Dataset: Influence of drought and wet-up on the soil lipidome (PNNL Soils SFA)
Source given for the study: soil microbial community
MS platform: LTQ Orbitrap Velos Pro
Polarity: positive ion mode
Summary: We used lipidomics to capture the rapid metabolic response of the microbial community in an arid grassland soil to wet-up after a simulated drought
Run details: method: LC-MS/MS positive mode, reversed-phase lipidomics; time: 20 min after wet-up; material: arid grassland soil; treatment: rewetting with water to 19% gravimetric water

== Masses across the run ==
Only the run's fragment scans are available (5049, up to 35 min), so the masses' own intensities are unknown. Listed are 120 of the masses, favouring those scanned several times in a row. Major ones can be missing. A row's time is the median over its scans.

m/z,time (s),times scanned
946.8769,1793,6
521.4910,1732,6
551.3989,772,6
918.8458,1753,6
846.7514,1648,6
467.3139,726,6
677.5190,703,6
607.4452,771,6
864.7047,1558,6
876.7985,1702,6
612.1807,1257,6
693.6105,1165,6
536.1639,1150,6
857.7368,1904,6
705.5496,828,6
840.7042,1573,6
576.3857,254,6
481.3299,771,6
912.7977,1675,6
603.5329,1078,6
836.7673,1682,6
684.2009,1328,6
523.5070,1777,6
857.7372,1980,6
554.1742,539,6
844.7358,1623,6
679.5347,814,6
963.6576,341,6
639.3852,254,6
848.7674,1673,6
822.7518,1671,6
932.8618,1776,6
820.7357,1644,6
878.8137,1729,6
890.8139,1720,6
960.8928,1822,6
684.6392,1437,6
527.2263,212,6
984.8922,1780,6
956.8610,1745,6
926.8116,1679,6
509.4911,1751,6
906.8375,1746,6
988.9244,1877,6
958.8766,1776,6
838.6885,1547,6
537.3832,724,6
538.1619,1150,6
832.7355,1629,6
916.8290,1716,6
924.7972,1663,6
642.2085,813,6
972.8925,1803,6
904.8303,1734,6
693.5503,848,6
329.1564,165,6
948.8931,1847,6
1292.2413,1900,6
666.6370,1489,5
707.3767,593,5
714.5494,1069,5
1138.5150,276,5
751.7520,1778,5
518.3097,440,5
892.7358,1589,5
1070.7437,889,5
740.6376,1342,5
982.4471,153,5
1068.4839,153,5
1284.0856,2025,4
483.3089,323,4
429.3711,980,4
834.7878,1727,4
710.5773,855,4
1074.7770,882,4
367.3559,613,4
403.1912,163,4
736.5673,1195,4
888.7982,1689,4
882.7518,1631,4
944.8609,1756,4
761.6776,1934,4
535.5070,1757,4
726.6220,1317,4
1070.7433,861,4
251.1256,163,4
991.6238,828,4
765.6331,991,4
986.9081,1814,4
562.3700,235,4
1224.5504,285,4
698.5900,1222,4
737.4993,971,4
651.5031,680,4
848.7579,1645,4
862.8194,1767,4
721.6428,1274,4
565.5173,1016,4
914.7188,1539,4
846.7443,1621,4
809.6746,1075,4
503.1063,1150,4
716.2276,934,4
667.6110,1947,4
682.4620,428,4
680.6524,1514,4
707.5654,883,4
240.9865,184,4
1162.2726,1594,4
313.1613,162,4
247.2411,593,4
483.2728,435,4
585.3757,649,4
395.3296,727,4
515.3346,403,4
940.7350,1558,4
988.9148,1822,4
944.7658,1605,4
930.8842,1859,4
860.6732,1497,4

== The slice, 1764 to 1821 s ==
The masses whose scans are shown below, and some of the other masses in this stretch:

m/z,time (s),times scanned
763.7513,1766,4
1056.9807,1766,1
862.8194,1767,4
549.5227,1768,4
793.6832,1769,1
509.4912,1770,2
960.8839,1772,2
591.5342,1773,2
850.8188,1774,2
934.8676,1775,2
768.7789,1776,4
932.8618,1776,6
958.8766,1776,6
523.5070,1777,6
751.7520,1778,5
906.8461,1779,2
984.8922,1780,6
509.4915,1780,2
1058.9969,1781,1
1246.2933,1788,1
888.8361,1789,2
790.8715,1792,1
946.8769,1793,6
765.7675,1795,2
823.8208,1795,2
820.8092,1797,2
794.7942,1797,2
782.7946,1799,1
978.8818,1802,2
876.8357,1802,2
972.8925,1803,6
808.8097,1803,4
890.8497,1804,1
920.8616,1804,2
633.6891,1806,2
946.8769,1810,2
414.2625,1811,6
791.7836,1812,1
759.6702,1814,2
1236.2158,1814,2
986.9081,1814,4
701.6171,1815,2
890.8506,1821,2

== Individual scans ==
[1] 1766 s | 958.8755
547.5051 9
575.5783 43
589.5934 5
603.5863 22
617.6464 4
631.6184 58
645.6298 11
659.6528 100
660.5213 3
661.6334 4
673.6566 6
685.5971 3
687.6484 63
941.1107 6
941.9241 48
Ion formula C61H116NO6+; adduct and structure open. A better scan would help confirm this.

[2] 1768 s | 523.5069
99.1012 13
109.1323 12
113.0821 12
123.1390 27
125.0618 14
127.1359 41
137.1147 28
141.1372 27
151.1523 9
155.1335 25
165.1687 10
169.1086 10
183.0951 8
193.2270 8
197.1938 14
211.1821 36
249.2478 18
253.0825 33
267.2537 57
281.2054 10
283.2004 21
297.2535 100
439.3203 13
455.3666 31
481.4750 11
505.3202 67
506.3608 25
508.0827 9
Best ion formula, uncertain: C34H67O3+. A better scan would help confirm this.

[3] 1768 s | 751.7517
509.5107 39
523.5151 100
Best ion formula, uncertain: C49H99O4+. A better scan would help confirm this. Much of the strong signal is not assigned to this ion.

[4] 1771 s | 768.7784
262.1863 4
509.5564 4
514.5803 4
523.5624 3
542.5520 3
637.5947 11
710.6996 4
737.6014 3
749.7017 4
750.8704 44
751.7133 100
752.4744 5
Best ion formula, uncertain: C49H102NO4+. This ion alone may not settle the call.

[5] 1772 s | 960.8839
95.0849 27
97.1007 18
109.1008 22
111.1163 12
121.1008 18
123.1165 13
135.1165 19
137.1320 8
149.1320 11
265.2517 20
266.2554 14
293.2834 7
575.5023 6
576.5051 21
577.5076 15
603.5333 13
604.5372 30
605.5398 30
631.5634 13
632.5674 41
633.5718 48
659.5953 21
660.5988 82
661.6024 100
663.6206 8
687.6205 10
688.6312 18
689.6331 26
Best ion formula, uncertain: C61H116NO6+. The selected precursor is its M+2 isotope peak.

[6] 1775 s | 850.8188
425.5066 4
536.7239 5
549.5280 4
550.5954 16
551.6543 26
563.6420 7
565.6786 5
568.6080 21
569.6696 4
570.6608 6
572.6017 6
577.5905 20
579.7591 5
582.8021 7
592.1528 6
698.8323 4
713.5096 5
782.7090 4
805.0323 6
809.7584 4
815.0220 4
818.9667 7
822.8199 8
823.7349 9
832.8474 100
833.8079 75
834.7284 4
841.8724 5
Best ion formula, uncertain: C54H108NO5+. A better scan would help confirm this.

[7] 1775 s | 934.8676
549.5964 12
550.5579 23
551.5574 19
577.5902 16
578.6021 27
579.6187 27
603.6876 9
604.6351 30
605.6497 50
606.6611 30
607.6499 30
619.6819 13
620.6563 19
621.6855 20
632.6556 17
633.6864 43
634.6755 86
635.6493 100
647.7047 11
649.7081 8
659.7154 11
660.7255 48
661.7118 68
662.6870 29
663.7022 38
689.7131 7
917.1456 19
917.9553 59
Ion formula C59H114NO6+; adduct and structure open. The selected precursor is its M+2 isotope peak.

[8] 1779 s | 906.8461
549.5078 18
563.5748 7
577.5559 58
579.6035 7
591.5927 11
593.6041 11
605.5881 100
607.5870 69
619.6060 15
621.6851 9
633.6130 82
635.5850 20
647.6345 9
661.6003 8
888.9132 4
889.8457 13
Ion formula C57H112NO6+; adduct and structure open.
Assigned peaks: 647.6345: C43H83O3+ | 633.6130: C42H81O3+ | 579.6035: C39H79O2+ | 577.5559: C38H73O3+ | 563.5748: C38H75O2+

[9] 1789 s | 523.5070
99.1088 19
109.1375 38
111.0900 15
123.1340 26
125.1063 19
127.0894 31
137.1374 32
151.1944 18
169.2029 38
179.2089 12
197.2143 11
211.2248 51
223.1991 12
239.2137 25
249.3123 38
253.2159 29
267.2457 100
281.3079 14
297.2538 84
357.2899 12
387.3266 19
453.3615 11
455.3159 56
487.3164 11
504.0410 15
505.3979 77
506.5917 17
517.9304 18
Best ion formula, uncertain: C34H67O3+. A better scan would help confirm this.

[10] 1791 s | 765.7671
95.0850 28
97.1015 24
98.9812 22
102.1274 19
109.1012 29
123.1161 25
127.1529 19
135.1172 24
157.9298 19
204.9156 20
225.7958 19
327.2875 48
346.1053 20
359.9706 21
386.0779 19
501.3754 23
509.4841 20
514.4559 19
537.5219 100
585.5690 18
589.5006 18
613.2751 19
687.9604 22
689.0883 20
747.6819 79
Best ion formula, uncertain: C50H101O4+. A better scan would help confirm this.

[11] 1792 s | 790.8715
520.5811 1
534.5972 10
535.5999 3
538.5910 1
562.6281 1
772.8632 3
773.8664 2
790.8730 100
Tentatively N,N-dioctadecyloctadecan-1-amine oxide, CCCCCCCCCCCCCCCCCC[N+]([O-])(CCCCCCCCCCCCCCCCCC)CCCCCCCCCCCCCCCCCC or a related isomer (C54H111NO, [M+H]+).
Assigned peaks: 790.8730: C54H112NO+ (precursor) | 772.8632: C54H110N+ loss of H2O | 562.6281: C39H80N+ | 538.5910: C36H76NO+ | 534.5972: C37H76N+ | 520.5811: C36H74N+

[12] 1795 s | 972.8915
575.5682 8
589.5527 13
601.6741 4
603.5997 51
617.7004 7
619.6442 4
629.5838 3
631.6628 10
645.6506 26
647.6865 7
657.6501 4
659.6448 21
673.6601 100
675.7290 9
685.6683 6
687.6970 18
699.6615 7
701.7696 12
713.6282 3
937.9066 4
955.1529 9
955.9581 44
Best ion formula, uncertain: C62H118NO6+.

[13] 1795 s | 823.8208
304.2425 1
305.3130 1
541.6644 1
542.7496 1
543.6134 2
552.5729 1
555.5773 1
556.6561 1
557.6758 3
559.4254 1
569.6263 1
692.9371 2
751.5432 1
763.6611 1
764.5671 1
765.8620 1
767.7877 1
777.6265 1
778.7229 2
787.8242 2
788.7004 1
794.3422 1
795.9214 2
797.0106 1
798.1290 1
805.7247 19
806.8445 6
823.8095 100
Best ion formula, uncertain: C52H107N2O4+. A better scan would help confirm this.

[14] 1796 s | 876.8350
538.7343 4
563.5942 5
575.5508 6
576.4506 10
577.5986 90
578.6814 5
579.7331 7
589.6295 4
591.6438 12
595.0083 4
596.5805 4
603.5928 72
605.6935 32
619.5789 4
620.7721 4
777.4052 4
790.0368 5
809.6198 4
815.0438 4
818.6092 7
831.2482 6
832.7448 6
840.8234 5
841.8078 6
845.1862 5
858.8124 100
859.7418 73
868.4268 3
Ion C56H110NO5+, likely [M+H]+ of C56H109NO5; structure open.

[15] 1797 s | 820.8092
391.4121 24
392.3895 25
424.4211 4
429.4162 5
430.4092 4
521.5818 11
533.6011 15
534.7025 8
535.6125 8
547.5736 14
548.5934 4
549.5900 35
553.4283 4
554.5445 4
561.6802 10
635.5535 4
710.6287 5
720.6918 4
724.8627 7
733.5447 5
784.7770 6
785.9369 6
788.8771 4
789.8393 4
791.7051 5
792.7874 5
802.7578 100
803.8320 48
Ion formula C53H106NO4+; adduct and structure open. A better scan would help confirm this.

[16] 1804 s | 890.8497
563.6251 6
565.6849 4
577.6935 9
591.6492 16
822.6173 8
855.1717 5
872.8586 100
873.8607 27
Best ion formula, uncertain: C57H112NO5+. A better scan would help confirm this.

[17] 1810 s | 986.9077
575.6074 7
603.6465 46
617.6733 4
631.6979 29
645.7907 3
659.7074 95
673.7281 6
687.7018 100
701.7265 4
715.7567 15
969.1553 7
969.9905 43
Ion formula C63H120NO6+; adduct and structure open.

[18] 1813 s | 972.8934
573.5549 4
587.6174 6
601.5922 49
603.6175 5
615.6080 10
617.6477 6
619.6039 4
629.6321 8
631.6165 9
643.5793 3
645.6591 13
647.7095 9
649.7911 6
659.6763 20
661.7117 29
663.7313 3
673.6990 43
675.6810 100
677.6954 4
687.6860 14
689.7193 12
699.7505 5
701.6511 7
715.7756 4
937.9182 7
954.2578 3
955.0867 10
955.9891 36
Best ion formula, uncertain: C62H118NO6+.

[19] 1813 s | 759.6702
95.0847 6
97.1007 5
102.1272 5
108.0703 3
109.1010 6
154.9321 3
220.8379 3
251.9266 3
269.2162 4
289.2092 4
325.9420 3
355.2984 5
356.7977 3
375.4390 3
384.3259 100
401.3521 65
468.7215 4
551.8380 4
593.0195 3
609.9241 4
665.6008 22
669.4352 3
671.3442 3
Fragments with one fitting formula: 109.1010 C8H13+, 102.1272 C6H16N+, 97.1007 C7H13+, 95.0847 C7H11+. Candidate ion formulas, none certain: C51H87N2O2+ 0.08. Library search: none.

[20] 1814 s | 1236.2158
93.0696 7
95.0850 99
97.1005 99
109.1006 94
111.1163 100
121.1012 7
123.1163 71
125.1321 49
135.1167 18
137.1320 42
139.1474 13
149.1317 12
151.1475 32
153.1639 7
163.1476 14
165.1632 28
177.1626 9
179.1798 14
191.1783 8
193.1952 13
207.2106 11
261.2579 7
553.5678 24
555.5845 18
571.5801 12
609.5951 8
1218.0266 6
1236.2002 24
Fragments with one fitting formula: 165.1632 C12H21+, 163.1476 C12H19+, 153.1639 C11H21+, 151.1475 C11H19+, 149.1317 C11H17+, 139.1474 C10H19+, 137.1320 C10H17+, 135.1167 C10H15+, 125.1321 C9H17+, 123.1163 C9H15+, 121.1012 C9H13+, 111.1163 C8H15+, 109.1006 C8H13+, 97.1005 C7H13+, 95.0850 C7H11+, 93.0696 C7H9+. Formula: undetermined. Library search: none.

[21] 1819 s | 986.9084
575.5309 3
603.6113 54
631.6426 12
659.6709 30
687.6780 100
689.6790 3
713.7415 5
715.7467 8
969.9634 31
Best ion formula, uncertain: C63H120NO6+.

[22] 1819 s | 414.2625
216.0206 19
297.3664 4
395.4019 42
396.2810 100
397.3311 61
Ion formula C25H36NO4+; adduct and structure open. A better scan would help confirm this. Much of the strong signal is not assigned to this ion.

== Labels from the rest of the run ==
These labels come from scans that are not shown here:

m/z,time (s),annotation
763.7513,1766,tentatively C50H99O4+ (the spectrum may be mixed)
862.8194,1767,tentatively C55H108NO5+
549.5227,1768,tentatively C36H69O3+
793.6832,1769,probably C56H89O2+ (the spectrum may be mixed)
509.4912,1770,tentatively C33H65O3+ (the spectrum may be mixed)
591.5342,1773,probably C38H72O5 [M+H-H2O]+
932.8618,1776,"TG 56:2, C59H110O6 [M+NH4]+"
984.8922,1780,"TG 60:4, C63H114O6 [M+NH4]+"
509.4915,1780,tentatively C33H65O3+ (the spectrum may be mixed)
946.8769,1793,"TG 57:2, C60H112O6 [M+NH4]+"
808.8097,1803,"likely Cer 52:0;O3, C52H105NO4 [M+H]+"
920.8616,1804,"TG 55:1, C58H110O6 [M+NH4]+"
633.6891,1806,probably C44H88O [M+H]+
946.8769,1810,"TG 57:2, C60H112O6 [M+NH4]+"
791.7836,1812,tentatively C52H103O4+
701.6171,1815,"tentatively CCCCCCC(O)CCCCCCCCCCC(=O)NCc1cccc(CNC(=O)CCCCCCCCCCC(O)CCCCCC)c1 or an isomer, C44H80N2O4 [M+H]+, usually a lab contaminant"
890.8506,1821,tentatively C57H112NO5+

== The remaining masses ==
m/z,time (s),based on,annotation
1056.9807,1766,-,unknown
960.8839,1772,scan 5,perhaps an isotope peak of C61H116NO6+
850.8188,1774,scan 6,tentatively C54H108NO5+
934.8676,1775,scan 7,perhaps an isotope peak of C59H114NO6+
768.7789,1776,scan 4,tentatively C49H102NO4+
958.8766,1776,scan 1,probably C61H116NO6+
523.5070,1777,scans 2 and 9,tentatively C34H67O3+
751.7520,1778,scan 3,tentatively C49H99O4+ (the spectrum may be mixed)
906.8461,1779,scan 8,C57H112NO6+
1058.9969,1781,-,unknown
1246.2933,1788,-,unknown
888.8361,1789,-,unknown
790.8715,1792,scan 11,"tentatively N,N-dioctadecyloctadecan-1-amine oxide or an isomer, C54H111NO [M+H]+, usually a lab contaminant"
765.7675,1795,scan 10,tentatively C50H101O4+
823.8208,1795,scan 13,tentatively C52H107N2O4+
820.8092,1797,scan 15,probably C53H106NO4+
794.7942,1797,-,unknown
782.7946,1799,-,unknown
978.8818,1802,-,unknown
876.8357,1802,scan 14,probably C56H109NO5 [M+H]+
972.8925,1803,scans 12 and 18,tentatively C62H118NO6+
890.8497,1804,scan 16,tentatively C57H112NO5+
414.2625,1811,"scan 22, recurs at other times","probably C25H36NO4+ (the spectrum may be mixed) (perhaps background, or a peak's tail)"
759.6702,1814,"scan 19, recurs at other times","unknown (perhaps background, or a peak's tail)"
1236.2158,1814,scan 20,unknown
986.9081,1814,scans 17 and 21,probably C63H120NO6+